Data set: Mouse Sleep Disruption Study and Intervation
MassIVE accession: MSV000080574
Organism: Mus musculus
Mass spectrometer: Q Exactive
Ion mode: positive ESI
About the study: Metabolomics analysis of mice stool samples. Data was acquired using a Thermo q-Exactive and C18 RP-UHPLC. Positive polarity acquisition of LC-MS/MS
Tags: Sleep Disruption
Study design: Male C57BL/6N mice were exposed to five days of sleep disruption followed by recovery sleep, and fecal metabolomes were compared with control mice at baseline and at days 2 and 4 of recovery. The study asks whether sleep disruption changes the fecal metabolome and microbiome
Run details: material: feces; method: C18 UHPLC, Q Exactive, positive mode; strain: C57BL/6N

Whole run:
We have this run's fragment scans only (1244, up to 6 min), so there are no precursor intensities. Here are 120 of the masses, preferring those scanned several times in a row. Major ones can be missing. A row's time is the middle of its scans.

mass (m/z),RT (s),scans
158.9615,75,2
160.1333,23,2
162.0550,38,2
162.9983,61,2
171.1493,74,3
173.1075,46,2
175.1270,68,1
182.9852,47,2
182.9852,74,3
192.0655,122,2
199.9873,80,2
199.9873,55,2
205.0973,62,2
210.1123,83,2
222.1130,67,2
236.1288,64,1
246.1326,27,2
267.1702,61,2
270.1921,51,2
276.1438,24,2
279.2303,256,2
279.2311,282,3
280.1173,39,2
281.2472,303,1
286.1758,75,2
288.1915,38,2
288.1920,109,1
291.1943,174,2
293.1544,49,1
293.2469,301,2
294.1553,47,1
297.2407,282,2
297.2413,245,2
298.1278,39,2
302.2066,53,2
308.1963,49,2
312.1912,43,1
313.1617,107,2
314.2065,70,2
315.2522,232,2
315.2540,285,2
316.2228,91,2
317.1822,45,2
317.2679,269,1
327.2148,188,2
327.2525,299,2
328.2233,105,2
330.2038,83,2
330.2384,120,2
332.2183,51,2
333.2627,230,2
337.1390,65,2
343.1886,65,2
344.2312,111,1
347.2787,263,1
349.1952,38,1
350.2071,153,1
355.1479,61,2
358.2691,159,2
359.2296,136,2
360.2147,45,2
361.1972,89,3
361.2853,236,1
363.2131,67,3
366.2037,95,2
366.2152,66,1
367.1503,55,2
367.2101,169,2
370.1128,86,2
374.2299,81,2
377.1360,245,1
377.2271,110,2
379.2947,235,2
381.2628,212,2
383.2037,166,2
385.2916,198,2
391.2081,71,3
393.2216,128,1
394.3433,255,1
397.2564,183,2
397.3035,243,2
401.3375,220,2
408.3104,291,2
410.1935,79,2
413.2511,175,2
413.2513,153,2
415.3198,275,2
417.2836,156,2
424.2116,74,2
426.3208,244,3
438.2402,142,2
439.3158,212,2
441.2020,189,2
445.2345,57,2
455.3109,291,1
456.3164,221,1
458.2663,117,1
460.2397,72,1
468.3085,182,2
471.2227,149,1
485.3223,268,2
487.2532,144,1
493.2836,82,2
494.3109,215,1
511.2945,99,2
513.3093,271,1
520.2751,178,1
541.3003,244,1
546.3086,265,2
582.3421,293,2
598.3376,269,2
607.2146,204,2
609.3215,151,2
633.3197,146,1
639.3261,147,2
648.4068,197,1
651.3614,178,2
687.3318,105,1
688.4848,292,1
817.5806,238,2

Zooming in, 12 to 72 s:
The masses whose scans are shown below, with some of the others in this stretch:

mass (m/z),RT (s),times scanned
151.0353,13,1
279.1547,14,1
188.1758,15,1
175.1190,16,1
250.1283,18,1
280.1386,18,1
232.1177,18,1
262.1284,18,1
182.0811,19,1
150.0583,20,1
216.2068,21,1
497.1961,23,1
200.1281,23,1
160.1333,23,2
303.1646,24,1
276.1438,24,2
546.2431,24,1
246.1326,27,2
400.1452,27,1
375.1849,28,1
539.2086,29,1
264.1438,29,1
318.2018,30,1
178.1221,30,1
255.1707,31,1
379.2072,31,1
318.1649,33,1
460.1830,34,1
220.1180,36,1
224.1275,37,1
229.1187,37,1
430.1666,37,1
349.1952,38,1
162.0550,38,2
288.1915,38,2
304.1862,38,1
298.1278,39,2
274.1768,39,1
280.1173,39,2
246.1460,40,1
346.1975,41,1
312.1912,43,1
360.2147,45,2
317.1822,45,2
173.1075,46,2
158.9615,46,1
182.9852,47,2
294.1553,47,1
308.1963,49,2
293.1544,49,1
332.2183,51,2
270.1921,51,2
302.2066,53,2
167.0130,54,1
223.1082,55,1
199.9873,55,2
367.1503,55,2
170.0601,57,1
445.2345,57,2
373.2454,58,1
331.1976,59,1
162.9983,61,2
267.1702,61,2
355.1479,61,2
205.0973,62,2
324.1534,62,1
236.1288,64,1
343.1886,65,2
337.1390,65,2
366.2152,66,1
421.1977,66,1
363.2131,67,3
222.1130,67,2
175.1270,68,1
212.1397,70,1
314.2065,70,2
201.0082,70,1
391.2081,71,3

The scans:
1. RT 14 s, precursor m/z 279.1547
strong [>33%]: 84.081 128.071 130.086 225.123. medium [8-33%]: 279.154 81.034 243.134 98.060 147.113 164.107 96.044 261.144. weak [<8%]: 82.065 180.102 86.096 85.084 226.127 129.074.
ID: Level 3: related to the [M+H]+ ion of fructosyl-lysine, NC(CCCCNCC(=O)C(O)C(O)C(O)CO)C(=O)O, with -CH2O (-30.0106 Da). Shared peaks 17, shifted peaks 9. Formula C11H22N2O6, [M+H]+. Treat the relationship as a lead only.
Peak assignments:
- 279.154 precursor
- 261.144 C11H21N2O5+ (H2O lost)
- 243.134 C11H19N2O4+ (2 H2O lost)
- 225.123 C11H17N2O3+ (3 H2O lost)
- 180.102 C10H14NO2+
- 164.107 C10H14NO+
- 147.113 C6H15N2O2+
- 130.086 C6H12NO2+
- 128.071 C6H10NO2+
- 98.060 C5H8NO+
- 96.044 C5H6NO+
- 86.096 C5H12N+
- 84.081 C5H10N+
- 82.065 C5H8N+
- 81.034 C5H5O+

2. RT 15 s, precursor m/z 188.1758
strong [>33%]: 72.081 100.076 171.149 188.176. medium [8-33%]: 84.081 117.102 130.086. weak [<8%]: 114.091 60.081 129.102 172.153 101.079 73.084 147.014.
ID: [M+H]+ of N1-Acetylspermidine (C9H21N3O); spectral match. CC(=O)NCCCNCCCCN. (Organic acids and derivatives / Carboximidic acids and derivatives).
Peak assignments:
- 188.176 precursor
- 171.149 C9H19N2O+ (NH3 lost)
- 129.102 C6H13N2O+ (piece *CNCCCNC(C)=O)
- 117.102 C5H13N2O+ (piece *NCCCNC(C)=O)
- 114.091 C6H12NO+ (C3H10N2 lost)
- 100.076 C5H10NO+ (piece *CCCNC(C)=O)
- 84.081 C5H10N+
- 72.081 C4H10N+ (piece *CCCCN)
- 60.081 C3H10N+

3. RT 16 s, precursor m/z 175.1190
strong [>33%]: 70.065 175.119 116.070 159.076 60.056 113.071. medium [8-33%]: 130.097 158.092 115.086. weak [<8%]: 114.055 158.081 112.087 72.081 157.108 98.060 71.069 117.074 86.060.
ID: [M+H]+ of C6H14N4O2: Arginine, NC(N)=NCCCC(N)C(=O)O. Class: Carboxylic acids and derivatives.
Structure candidates for C6H14N4O2 [M+H]+, most likely first:
- 0.93 Arginine, NC(N)=NCCCC(N)C(=O)O
- 0.07 none of these
Peak assignments:
- 175.119 precursor
- 158.092 C6H12N3O2+ (NH3 lost)
- 157.108 C6H13N4O+ (H2O lost)
- 130.097 C5H12N3O+ (CH3NO lost)
- 116.070 C5H10NO2+ (piece *CCCC(N)C(=O)O)
- 115.086 C5H11N2O+ (CH4N2O lost)
- 114.055 C5H8NO2+ (CH7N3 lost)
- 113.071 C5H9N2O+ (CH6N2O lost)
- 112.087 C5H10N3+ (CH5NO2 lost)
- 72.081 C4H10N+
- 70.065 C4H8N+

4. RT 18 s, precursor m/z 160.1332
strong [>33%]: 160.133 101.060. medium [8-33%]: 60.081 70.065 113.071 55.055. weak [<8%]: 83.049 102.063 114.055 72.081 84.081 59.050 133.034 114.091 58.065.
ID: Ion formula C8H18NO2+; adduct and structure open.
Peak assignments:
- 160.133 precursor
- 101.060 C5H9O2+ (C3H9N lost)
- 83.049 C5H7O+
- 72.081 C4H10N+ (C4H8O2 lost)
- 70.065 C4H8N+ (C4H10O2 lost)
- 60.081 C3H10N+
- 55.055 C4H7+

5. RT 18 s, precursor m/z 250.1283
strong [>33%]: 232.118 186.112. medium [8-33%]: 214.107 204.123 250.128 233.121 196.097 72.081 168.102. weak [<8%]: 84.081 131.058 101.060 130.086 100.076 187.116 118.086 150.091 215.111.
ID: Likely formula C10H19NO6 ([M+H]+, ion C10H20NO6+). Class: Carboxylic acids and derivatives.
Structure candidates for C10H19NO6 [M+H]+, most likely first:
- 0.14 CC(C)C(NCC1(O)OCC(O)C1O)C(=O)O (in silico)
- 0.13 CC(C)C(NCC(=O)C(O)C(O)CO)C(=O)O
- 0.04 O=C(O)CCCCNCC1(O)OCC(O)C1O
- 0.69 none of these
Peak assignments:
- 250.128 precursor
- 232.118 C10H18NO5+ (H2O lost)
- 214.107 C10H16NO4+ (2 H2O lost)
- 204.123 C9H18NO4+ (CH2O2 lost)
- 196.097 C10H14NO3+ (3 H2O lost)
- 186.112 C9H16NO3+ (CH2O2 + H2O lost)
- 168.102 C9H14NO2+
- 150.091 C9H12NO+
- 130.086 C6H12NO2+
- 118.086 C5H12NO2+
- 101.060 C5H9O2+
- 100.076 C5H10NO+
- 84.081 C5H10N+
- 72.081 C4H10N+

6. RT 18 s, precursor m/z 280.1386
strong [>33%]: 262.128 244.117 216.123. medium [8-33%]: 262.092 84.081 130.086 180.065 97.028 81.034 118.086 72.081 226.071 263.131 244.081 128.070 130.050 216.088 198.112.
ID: Likely formula C11H21NO7 ([M+H]+, ion C11H22NO7+). Class: Carboxylic acids and derivatives.
Structure candidates for C11H21NO7 [M+H]+, most likely first:
- 0.14 CC(C)C(NCC(=O)C(O)C(O)C(O)CO)C(=O)O
- 0.11 N-(1-Deoxy-1-fructosyl)valine, CC(C)C(NCC1(O)OC(CO)C(O)C1O)C(=O)O
- 0.09 N-(1-deoxy-fructopyranos-1-yl)-valine betaine, CC(C)C(NCC1(O)OCC(O)C(O)C1O)C(=O)O
- 0.66 none of these
Peak assignments:
- 262.128 C11H20NO6+ (H2O lost)
- 244.117 C11H18NO5+ (2 H2O lost)
- 216.123 C10H18NO4+ (CH2O2 + H2O lost)
- 216.088 C9H14NO5+
- 198.112 C10H16NO3+
- 180.065 C9H10NO3+
- 130.086 C6H12NO2+
- 130.050 C5H8NO3+
- 128.070 C6H10NO2+
- 118.086 C5H12NO2+
- 97.028 C5H5O2+
- 84.081 C5H10N+
- 81.034 C5H5O+
- 72.081 C4H10N+

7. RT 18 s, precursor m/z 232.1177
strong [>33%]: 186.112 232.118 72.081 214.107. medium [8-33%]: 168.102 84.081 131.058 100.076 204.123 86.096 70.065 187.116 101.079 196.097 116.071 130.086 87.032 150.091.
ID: Comes out with scan 5, and together they fit one molecule, C10H19NO6, as [M+H]+ there and [M+H-H2O]+ here. So this ion is probably C10H18NO5+.
Peak assignments:
- 232.118 precursor
- 214.107 C10H16NO4+ (H2O lost)
- 204.123 C9H18NO4+ (CO lost)
- 196.097 C10H14NO3+ (2 H2O lost)
- 186.112 C9H16NO3+ (CH2O2 lost)
- 168.102 C9H14NO2+ (CH2O2 + H2O lost)
- 150.091 C9H12NO+
- 130.086 C6H12NO2+
- 116.071 C5H10NO2+
- 100.076 C5H10NO+
- 86.096 C5H12N+
- 84.081 C5H10N+
- 72.081 C4H10N+
- 70.065 C4H8N+

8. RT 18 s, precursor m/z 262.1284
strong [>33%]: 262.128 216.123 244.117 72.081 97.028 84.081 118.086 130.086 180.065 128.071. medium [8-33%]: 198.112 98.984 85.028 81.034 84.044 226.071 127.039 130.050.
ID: Comes out with scan 6, and the two masses fit one molecule, C11H21NO7, as [M+H]+ there and [M+H-H2O]+ here. The ion is then C11H20NO6+.
Peak assignments:
- 262.128 precursor
- 244.117 C11H18NO5+ (H2O lost)
- 216.123 C10H18NO4+ (CH2O2 lost)
- 198.112 C10H16NO3+ (CH2O2 + H2O lost)
- 180.065 C9H10NO3+
- 130.086 C6H12NO2+
- 130.050 C5H8NO3+
- 128.071 C6H10NO2+
- 127.039 C6H7O3+
- 118.086 C5H12NO2+
- 97.028 C5H5O2+
- 85.028 C4H5O2+
- 84.081 C5H10N+
- 84.044 C4H6NO+
- 81.034 C5H5O+
- 72.081 C4H10N+

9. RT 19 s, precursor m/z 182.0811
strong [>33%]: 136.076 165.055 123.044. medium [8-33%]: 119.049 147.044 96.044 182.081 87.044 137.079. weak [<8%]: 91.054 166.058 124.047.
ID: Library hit: Tyrosine; C9H11NO3; [M+H]+; NC(Cc1ccc(O)cc1)C(=O)O. Compound class: Organic acids and derivatives > Carboxylic acids and derivatives.
Peak assignments:
- 182.081 precursor
- 165.055 C9H9O3+ (NH3 lost)
- 147.044 C9H7O2+ (H2O + NH3 lost)
- 136.076 C8H10NO+ (CH2O2 lost)
- 123.044 C7H7O2+ (C2H5NO lost)
- 119.049 C8H7O+ (CH5NO2 lost)
- 91.054 C7H7+ (C2H5NO3 lost)

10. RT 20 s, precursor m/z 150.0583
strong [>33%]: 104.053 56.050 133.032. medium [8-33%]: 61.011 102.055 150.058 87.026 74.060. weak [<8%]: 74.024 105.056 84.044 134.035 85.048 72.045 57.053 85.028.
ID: Methionine, C5H11NO2S, [M+H]+, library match (level 2). SMILES CSCCC(N)C(=O)O. Class: Organic acids and derivatives / Carboxylic acids and derivatives.
Peak assignments:
- 150.058 precursor
- 133.032 C5H9O2S+ (NH3 lost)
- 104.053 C4H10NS+ (CH2O2 lost)
- 102.055 C4H8NO2+ (CH4S lost)
- 87.026 C4H7S+ (CH5NO2 lost)
- 85.028 C4H5O2+
- 84.044 C4H6NO+
- 74.060 C3H8NO+ (C2H4OS lost)
- 74.024 C2H4NO2+ (C3H8S lost)
- 61.011 C2H5S+ (C3H7NO2 lost)
- 56.050 C3H6N+ (C2H6O2S lost)

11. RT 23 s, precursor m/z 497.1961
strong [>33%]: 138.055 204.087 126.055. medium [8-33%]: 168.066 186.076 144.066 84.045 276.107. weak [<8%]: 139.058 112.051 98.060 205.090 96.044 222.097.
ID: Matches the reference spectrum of (NAG)(NAM)-None. Formula C19H32N2O13, ion [M+H]+, structure CC(=O)NC1C(OC2C(CO)OC(O)C(NC(C)=O)C2OC(C)C(=O)O)OC(CO)C(O)C1O. Compound class: Organic oxygen compounds / Organooxygen compounds.
Peak assignments:
- 276.107 C11H18NO7+ (piece *C1C(CO)OC(O)C(NC(C)=O)C1OC(C)C(=O)O)
- 204.087 C8H14NO5+ HexNAc oxonium
- 186.076 C8H12NO4+
- 168.066 C8H10NO3+
- 144.066 C6H10NO3+
- 138.055 C7H8NO2+
- 126.055 C6H8NO2+
- 98.060 C5H8NO+
- 84.045 C4H6NO+

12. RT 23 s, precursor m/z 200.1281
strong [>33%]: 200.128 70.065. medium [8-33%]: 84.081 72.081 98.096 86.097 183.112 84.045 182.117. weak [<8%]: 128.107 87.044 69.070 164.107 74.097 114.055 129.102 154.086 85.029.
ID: Ion formula C10H18NO3+; adduct and structure open.
Peak assignments:
- 200.128 precursor
- 182.117 C10H16NO2+ (H2O lost)
- 164.107 C10H14NO+ (2 H2O lost)
- 154.086 C8H12NO2+ (C2H6O lost)
- 128.107 C7H14NO+ (C3H4O2 lost)
- 114.055 C5H8NO2+ (C5H10O lost)
- 98.096 C6H12N+
- 87.044 C4H7O2+
- 86.097 C5H12N+
- 85.029 C4H5O2+
- 84.081 C5H10N+
- 84.045 C4H6NO+
- 74.097 C4H12N+
- 72.081 C4H10N+
- 70.065 C4H8N+
- 69.070 C5H9+

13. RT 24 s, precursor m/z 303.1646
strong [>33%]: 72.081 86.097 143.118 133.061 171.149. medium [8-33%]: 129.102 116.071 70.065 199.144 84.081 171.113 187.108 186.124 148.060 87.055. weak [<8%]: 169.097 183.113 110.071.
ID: Likely formula C12H22N4O5 ([M+H]+, ion C12H23N4O5+). Class: Polypeptides.
Peak assignments:
- 199.144 C10H19N2O2+
- 187.108 C8H15N2O3+
- 186.124 C8H16N3O2+
- 183.113 C9H15N2O2+
- 171.149 C9H19N2O+
- 171.113 C8H15N2O2+
- 169.097 C8H13N2O2+
- 148.060 C5H10NO4+
- 143.118 C7H15N2O+
- 133.061 C4H9N2O3+
- 129.102 C6H13N2O+
- 116.071 C5H10NO2+
- 110.071 C5H8N3+
- 87.055 C3H7N2O+
- 86.097 C5H12N+
- 84.081 C5H10N+
- 72.081 C4H10N+
- 70.065 C4H8N+

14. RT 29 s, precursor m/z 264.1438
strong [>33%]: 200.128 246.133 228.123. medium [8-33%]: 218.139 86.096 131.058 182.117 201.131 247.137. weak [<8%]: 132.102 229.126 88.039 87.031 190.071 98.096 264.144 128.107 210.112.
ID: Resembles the [M+H]+ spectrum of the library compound (CC(C)CC(NC(C=O)C(O)C(O)C(O)CO)C(=O)O, m/z 294.1547); the precursor differs by -CH2O. 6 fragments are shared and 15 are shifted. Ion C11H22NO6+, neutral C11H21NO6. The link is tentative.
Peak assignments:
- 264.144 precursor
- 246.133 C11H20NO5+ (H2O lost)
- 228.123 C11H18NO4+ (2 H2O lost)
- 218.139 C10H20NO4+ (CH2O2 lost)
- 210.112 C11H16NO3+ (3 H2O lost)
- 200.128 C10H18NO3+ (CH2O2 + H2O lost)
- 190.071 C7H12NO5+ (C4H10O lost)
- 182.117 C10H16NO2+
- 132.102 C6H14NO2+
- 128.107 C7H14NO+
- 98.096 C6H12N+
- 88.039 C3H6NO2+
- 86.096 C5H12N+

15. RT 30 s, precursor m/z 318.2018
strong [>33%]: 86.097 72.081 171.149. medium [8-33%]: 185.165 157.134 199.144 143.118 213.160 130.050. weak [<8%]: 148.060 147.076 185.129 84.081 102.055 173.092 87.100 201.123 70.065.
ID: Likely formula C14H27N3O5 ([M+H]+, ion C14H28N3O5+). Class: Polypeptides.
Peak assignments:
- 213.160 C11H21N2O2+
- 201.123 C9H17N2O3+
- 199.144 C10H19N2O2+
- 185.165 C10H21N2O+
- 185.129 C9H17N2O2+
- 173.092 C7H13N2O3+
- 171.149 C9H19N2O+
- 157.134 C8H17N2O+
- 148.060 C5H10NO4+
- 147.076 C5H11N2O3+
- 143.118 C7H15N2O+
- 130.050 C5H8NO3+
- 102.055 C4H8NO2+
- 86.097 C5H12N+
- 84.081 C5H10N+
- 72.081 C4H10N+
- 70.065 C4H8N+

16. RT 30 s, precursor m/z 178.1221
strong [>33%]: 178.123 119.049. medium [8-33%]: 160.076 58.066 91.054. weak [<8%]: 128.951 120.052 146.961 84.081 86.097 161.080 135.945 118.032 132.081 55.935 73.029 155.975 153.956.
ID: Ion formula C11H16NO+; adduct and structure open.
Structure candidates for C11H16NO [M]+, most likely first:
- 0.40 (2-formylphenyl)methyl-trimethylazanium, C[N+](C)(C)Cc1ccccc1C=O
- 0.23 trimethyl(phenacyl)azanium, C[N+](C)(C)CC(=O)c1ccccc1
- 0.37 none of these
Peak assignments:
- 178.123 precursor
- 132.081 C9H10N+ (C2H6O lost)
- 119.049 C8H7O+ (C3H9N lost)
- 91.054 C7H7+ (C4H9NO lost)
- 86.097 C5H12N+ (C6H4O lost)
- 84.081 C5H10N+ (C6H6O lost)
- 58.066 C3H8N+

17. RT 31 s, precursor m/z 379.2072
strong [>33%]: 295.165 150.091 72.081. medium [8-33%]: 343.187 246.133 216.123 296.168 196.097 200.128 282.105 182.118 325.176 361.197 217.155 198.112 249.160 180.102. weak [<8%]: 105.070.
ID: Likely formula C16H30N2O8 ([M+H]+, ion C16H31N2O8+). Class: Carboxylic acids and derivatives.
Structure candidates for C16H30N2O8 [M+H]+, most likely first:
- 0.12 CC(C)C(NC(=O)C(NCC(=O)C(O)C(O)C(O)CO)C(C)C)C(=O)O (in silico)
- 0.04 CC(C)C(NC(=O)C(NCC1(O)OC(CO)C(O)C1O)C(C)C)C(=O)O (in silico)
- 0.84 none of these
Peak assignments:
- 361.197 C16H29N2O7+ (H2O lost)
- 343.187 C16H27N2O6+ (2 H2O lost)
- 325.176 C16H25N2O5+ (3 H2O lost)
- 295.165 C15H23N2O4+
- 249.160 C14H21N2O2+
- 246.133 C11H20NO5+
- 217.155 C10H21N2O3+
- 216.123 C10H18NO4+
- 200.128 C10H18NO3+
- 198.112 C10H16NO3+
- 196.097 C10H14NO3+
- 182.118 C10H16NO2+
- 180.102 C10H14NO2+
- 150.091 C9H12NO+
- 105.070 C8H9+
- 72.081 C4H10N+

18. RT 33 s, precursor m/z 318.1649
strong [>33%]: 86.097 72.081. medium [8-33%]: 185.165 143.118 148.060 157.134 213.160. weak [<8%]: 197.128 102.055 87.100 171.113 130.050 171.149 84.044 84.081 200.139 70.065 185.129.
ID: Likely formula C13H23N3O6 ([M+H]+, ion C13H24N3O6+). Class: Polypeptides.
Peak assignments:
- 213.160 C11H21N2O2+
- 200.139 C9H18N3O2+
- 197.128 C10H17N2O2+
- 185.165 C10H21N2O+
- 185.129 C9H17N2O2+
- 171.149 C9H19N2O+
- 171.113 C8H15N2O2+
- 157.134 C8H17N2O+
- 148.060 C5H10NO4+
- 143.118 C7H15N2O+
- 130.050 C5H8NO3+
- 102.055 C4H8NO2+
- 86.097 C5H12N+
- 84.081 C5H10N+
- 84.044 C4H6NO+
- 72.081 C4H10N+
- 70.065 C4H8N+

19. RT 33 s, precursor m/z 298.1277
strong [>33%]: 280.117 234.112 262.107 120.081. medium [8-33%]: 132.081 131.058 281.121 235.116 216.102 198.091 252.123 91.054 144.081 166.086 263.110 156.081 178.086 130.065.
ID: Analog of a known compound (O=CC(NC(Cc1ccccc1)C(=O)O)C(O)C(O)C(O)CO); mass difference -30.0106, -CH2O. 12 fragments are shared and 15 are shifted. So [M+H]+ of C14H19NO6. Treat the relationship as a lead only.
Peak assignments:
- 280.117 C14H18NO5+ (H2O lost)
- 262.107 C14H16NO4+ (2 H2O lost)
- 252.123 C13H18NO4+ (CH2O2 lost)
- 234.112 C13H16NO3+ (CH2O2 + H2O lost)
- 216.102 C13H14NO2+
- 198.091 C13H12NO+
- 178.086 C10H12NO2+
- 166.086 C9H12NO2+
- 156.081 C11H10N+
- 144.081 C10H10N+
- 132.081 C9H10N+
- 130.065 C9H8N+
- 120.081 C8H10N+
- 91.054 C7H7+

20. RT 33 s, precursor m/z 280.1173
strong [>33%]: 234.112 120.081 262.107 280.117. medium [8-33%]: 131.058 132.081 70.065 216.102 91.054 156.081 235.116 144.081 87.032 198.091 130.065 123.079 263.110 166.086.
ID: Comes out with scan 19, and together they fit one molecule, C14H19NO6, as [M+H]+ there and [M+H-H2O]+ here. The ion is then C14H18NO5+.
Peak assignments:
- 280.117 precursor
- 262.107 C14H16NO4+ (H2O lost)
- 234.112 C13H16NO3+ (CH2O2 lost)
- 216.102 C13H14NO2+ (CH2O2 + H2O lost)
- 198.091 C13H12NO+
- 166.086 C9H12NO2+
- 156.081 C11H10N+
- 144.081 C10H10N+
- 132.081 C9H10N+
- 130.065 C9H8N+
- 120.081 C8H10N+
- 91.054 C7H7+
- 70.065 C4H8N+

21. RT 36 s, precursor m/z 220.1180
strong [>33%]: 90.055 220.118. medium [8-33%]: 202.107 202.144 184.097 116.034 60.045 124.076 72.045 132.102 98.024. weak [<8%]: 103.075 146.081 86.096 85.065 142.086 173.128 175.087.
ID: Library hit: pantothenic acid; C9H17NO5; [M+H]+; CC(C)(CO)C(O)C(=O)NCCC(=O)O. Class: Organic oxygen compounds > Organooxygen compounds.
Peak assignments:
- 220.118 precursor
- 202.107 C9H16NO4+ (H2O lost)
- 184.097 C9H14NO3+ (2 H2O lost)
- 142.086 C7H12NO2+ (C2H6O3 lost)
- 124.076 C7H10NO+
- 116.034 C4H6NO3+ (piece *C(=O)NCCC(=O)O)
- 103.075 C5H11O2+ (piece *C(O)C(C)(C)CO)
- 98.024 C4H4NO2+
- 90.055 C3H8NO2+
- 86.096 C5H12N+
- 85.065 C5H9O+
- 72.045 C3H6NO+

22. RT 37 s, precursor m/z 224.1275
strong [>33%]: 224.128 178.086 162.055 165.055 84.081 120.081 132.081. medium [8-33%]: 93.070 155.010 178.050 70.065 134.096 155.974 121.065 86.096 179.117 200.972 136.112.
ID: Ion formula C12H18NO3+; adduct and structure open.
Peak assignments:
- 224.128 precursor
- 178.086 C10H12NO2+ (C2H6O lost)
- 165.055 C9H9O3+ (C3H9N lost)
- 162.055 C9H8NO2+
- 136.112 C9H14N+ (C3H4O3 lost)
- 134.096 C9H12N+ (C3H6O3 lost)
- 132.081 C9H10N+ (C3H8O3 lost)
- 121.065 C8H9O+
- 120.081 C8H10N+
- 93.070 C7H9+
- 86.096 C5H12N+
- 84.081 C5H10N+
- 70.065 C4H8N+

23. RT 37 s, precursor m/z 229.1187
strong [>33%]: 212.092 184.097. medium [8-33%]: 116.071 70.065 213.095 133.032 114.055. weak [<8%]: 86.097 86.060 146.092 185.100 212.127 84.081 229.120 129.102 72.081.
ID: Likely formula C10H16N2O4 ([M+H]+, ion C10H17N2O4+). Class: Carboxylic acids and derivatives.
Structure candidates for C10H16N2O4 [M+H]+, most likely first:
- 0.22 NC(=O)CCCC(=O)N1CCCC1C(=O)O (in silico)
- 0.04 CC(CC(N)=O)C(=O)N1CCCC1C(=O)O
- 0.74 none of these
Peak assignments:
- 229.120 precursor
- 212.092 C10H14NO4+ (NH3 lost)
- 184.097 C9H14NO3+ (CH3NO lost)
- 116.071 C5H10NO2+
- 114.055 C5H8NO2+
- 86.097 C5H12N+
- 86.060 C4H8NO+
- 70.065 C4H8N+

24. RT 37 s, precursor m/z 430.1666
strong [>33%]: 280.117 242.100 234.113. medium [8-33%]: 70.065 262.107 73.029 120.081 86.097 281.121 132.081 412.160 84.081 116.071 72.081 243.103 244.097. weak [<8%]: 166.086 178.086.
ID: Likely formula C19H27NO10 ([M+H]+, ion C19H28NO10+).
Peak assignments:
- 412.160 C19H26NO9+ (H2O lost)
- 280.117 C14H18NO5+
- 262.107 C14H16NO4+
- 234.113 C13H16NO3+
- 178.086 C10H12NO2+
- 166.086 C9H12NO2+
- 132.081 C9H10N+
- 120.081 C8H10N+
- 116.071 C5H10NO2+
- 86.097 C5H12N+
- 84.081 C5H10N+
- 73.029 C3H5O2+
- 72.081 C4H10N+
- 70.065 C4H8N+

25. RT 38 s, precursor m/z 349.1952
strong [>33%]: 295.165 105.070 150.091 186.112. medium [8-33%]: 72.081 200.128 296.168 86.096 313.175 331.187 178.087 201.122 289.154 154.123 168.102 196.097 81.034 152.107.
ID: Likely formula C15H28N2O7 ([M+H]+, ion C15H29N2O7+). Class: Carboxylic acids and derivatives.
Peak assignments:
- 331.187 C15H27N2O6+ (H2O lost)
- 313.175 C15H25N2O5+ (2 H2O lost)
- 295.165 C15H23N2O4+ (3 H2O lost)
- 201.122 C9H17N2O3+
- 200.128 C10H18NO3+
- 186.112 C9H16NO3+
- 178.087 C10H12NO2+
- 168.102 C9H14NO2+
- 154.123 C9H16NO+
- 152.107 C9H14NO+
- 150.091 C9H12NO+
- 105.070 C8H9+
- 86.096 C5H12N+
- 81.034 C5H5O+
- 72.081 C4H10N+

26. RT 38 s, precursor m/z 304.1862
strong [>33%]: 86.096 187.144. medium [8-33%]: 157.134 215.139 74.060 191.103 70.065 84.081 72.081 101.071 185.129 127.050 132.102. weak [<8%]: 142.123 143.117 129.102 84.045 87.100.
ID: Likely formula C13H25N3O5 ([M+H]+, ion C13H26N3O5+). Class: Polypeptides.
Structure candidates for C13H25N3O5 [M+H]+, most likely first:
- 0.24 Ile-Ala-Thr, CCC(C)C(N)C(=O)NC(C)C(=O)NC(C(=O)O)C(C)O
- 0.06 Leu-Ala-Thr, CC(C)CC(N)C(=O)NC(C)C(=O)NC(C(=O)O)C(C)O
- 0.70 none of these
Peak assignments:
- 215.139 C10H19N2O3+ (C3H7NO2 lost)
- 191.103 C7H15N2O4+
- 187.144 C9H19N2O2+
- 185.129 C9H17N2O2+
- 157.134 C8H17N2O+
- 143.117 C7H15N2O+
- 142.123 C8H16NO+
- 132.102 C6H14NO2+
- 129.102 C6H13N2O+
- 127.050 C5H7N2O2+
- 101.071 C4H9N2O+
- 86.096 C5H12N+
- 84.081 C5H10N+
- 84.045 C4H6NO+
- 74.060 C3H8NO+
- 72.081 C4H10N+
- 70.065 C4H8N+

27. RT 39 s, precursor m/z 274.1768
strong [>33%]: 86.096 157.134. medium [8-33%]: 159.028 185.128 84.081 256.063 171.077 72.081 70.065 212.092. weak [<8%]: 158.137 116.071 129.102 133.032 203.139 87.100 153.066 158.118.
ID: Likely formula C12H23N3O4 ([M+H]+, ion C12H24N3O4+). Class: Polypeptides.
Structure candidates for C12H23N3O4 [M+H]+, most likely first:
- 0.15 Ile-Ala-Ala, CCC(C)C(N)C(=O)NC(C)C(=O)NC(C)C(=O)O
- 0.11 Leu-Ala-Ala, CC(C)CC(N)C(=O)NC(C)C(=O)NC(C)C(=O)O
- 0.74 none of these
Peak assignments:
- 203.139 C9H19N2O3+ (C3H5NO lost)
- 185.128 C9H17N2O2+ (C3H7NO2 lost)
- 171.077 C7H11N2O3+
- 158.118 C8H16NO2+
- 157.134 C8H17N2O+
- 129.102 C6H13N2O+
- 116.071 C5H10NO2+
- 86.096 C5H12N+
- 84.081 C5H10N+
- 72.081 C4H10N+
- 70.065 C4H8N+

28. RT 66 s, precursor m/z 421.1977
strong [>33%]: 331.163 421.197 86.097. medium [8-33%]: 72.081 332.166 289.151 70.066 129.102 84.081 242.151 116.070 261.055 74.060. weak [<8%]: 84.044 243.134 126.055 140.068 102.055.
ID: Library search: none. No formula scored well. Low-mass fragments fit 116.070 C5H10NO2+, 102.055 C4H8NO2+, 86.097 C5H12N+, 84.081 C5H10N+, 84.044 C4H6NO+, 74.060 C3H8NO+, 72.081 C4H10N+, 70.066 C4H8N+.

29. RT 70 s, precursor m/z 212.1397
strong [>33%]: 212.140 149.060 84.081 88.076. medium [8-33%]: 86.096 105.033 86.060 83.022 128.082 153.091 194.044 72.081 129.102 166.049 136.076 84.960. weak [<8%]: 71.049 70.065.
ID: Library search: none. Candidate ion formulas, none certain: C10H18N3O2+, score 0.63. Assuming C10H18N3O2+: fragments: 153.091 C9H13O2+, 136.076 C8H10NO+, 129.102 C6H13N2O+, 128.082 C5H10N3O+, 105.033 C7H5O+, 88.076 C4H10NO+, 86.096 C5H12N+, 86.060 C4H8NO+, 84.081 C5H10N+, 72.081 C4H10N+, 71.049 C4H7O+, 70.065 C4H8N+.

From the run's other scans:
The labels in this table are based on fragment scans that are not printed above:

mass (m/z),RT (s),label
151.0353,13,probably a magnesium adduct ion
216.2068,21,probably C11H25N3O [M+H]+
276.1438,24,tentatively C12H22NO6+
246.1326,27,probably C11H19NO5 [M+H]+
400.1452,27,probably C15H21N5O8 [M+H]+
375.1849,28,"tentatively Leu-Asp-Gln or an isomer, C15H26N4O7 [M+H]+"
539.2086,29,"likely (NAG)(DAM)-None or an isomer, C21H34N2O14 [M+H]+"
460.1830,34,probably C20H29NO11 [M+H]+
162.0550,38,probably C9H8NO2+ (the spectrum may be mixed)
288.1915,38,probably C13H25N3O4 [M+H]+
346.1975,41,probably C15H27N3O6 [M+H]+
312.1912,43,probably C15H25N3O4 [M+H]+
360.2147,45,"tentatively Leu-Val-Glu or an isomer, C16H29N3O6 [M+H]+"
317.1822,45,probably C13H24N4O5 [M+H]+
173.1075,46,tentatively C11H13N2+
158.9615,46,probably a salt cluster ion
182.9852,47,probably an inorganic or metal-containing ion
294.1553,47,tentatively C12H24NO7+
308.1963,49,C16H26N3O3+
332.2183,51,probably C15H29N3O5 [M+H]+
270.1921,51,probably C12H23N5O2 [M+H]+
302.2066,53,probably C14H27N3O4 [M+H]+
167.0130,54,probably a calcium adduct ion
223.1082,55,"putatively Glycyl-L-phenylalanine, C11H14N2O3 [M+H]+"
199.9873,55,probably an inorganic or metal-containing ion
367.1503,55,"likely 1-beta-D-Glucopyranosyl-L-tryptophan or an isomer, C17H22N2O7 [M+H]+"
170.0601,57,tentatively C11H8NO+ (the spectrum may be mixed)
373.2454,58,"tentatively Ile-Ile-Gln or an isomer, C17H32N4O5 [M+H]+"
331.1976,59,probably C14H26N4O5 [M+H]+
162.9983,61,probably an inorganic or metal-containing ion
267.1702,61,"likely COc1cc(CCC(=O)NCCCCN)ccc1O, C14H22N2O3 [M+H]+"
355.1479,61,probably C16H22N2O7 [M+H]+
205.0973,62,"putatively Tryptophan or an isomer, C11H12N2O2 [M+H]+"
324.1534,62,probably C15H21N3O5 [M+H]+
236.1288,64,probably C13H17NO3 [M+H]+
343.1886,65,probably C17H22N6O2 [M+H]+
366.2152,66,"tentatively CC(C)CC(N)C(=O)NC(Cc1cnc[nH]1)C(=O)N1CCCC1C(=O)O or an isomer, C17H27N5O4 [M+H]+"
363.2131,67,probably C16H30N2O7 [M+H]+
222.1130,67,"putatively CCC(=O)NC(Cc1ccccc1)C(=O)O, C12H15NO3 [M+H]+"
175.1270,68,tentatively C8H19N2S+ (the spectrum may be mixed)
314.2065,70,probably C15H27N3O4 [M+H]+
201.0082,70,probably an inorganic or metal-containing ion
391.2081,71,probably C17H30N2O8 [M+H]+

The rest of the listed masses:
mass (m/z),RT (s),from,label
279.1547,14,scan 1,probably C11H22N2O6 [M+H]+
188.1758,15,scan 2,"putatively N1-Acetylspermidine, C9H21N3O [M+H]+"
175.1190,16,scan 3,"Arginine, C6H14N4O2 [M+H]+"
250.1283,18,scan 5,probably C10H19NO6 [M+H]+
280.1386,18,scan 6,probably C11H21NO7 [M+H]+
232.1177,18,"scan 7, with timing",probably [M+H-H2O]+ of the molecule that gives 250.1283 (C10H19NO6)
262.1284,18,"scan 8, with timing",probably [M+H-H2O]+ of the molecule that gives 280.1386 (C11H21NO7)
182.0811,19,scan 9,"putatively Tyrosine, C9H11NO3 [M+H]+"
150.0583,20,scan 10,"putatively Methionine, C5H11NO2S [M+H]+"
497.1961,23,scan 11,"putatively (NAG)(NAM)-None, C19H32N2O13 [M+H]+"
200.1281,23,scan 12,C10H18NO3+
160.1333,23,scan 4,C8H18NO2+
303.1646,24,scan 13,probably C12H22N4O5 [M+H]+
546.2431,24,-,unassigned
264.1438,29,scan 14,probably C11H21NO6 [M+H]+
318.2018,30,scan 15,probably C14H27N3O5 [M+H]+
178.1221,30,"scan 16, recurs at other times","C11H16NO+ (perhaps background, or a peak's tail)"
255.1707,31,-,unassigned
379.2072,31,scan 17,probably C16H30N2O8 [M+H]+
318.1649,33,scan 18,probably C13H23N3O6 [M+H]+
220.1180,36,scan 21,"putatively pantothenic acid, C9H17NO5 [M+H]+"
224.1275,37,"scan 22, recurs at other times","C12H18NO3+ (perhaps background, or a peak's tail)"
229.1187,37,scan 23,probably C10H16N2O4 [M+H]+
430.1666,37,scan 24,probably C19H27NO10 [M+H]+
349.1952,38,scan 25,probably C15H28N2O7 [M+H]+
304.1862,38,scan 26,probably C13H25N3O5 [M+H]+
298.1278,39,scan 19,probably C14H19NO6 [M+H]+
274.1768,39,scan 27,probably C12H23N3O4 [M+H]+
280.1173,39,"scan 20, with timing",probably [M+H-H2O]+ of the molecule that gives 298.1278 (C14H19NO6)
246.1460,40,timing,probably [M+NH4]+ of the molecule that gives 229.1187 (C10H16N2O4)
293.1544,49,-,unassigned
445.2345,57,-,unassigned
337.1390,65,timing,probably [M+H-H2O]+ of the molecule that gives 355.1479 (C16H22N2O7)
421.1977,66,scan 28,unassigned
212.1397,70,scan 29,unassigned

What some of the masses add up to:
- At 18 s, 2 masses probably come from one molecule, C10H19NO6: 250.1283 [M+H]+ and 232.1177 [M+H-H2O]+.
- At 18 s, 2 masses probably come from one molecule, C11H21NO7: 280.1386 [M+H]+ and 262.1284 [M+H-H2O]+.
- At 37 s, 2 masses probably come from one molecule, C10H16N2O4: 229.1187 [M+H]+ and 246.1460 [M+NH4]+.
- At 39 s, 2 masses probably come from one molecule, C14H19NO6: 298.1278 [M+H]+ and 280.1173 [M+H-H2O]+.
- At 61 s, 2 masses probably come from one molecule, C16H22N2O7: 355.1479 [M+H]+ and 337.1390 [M+H-H2O]+.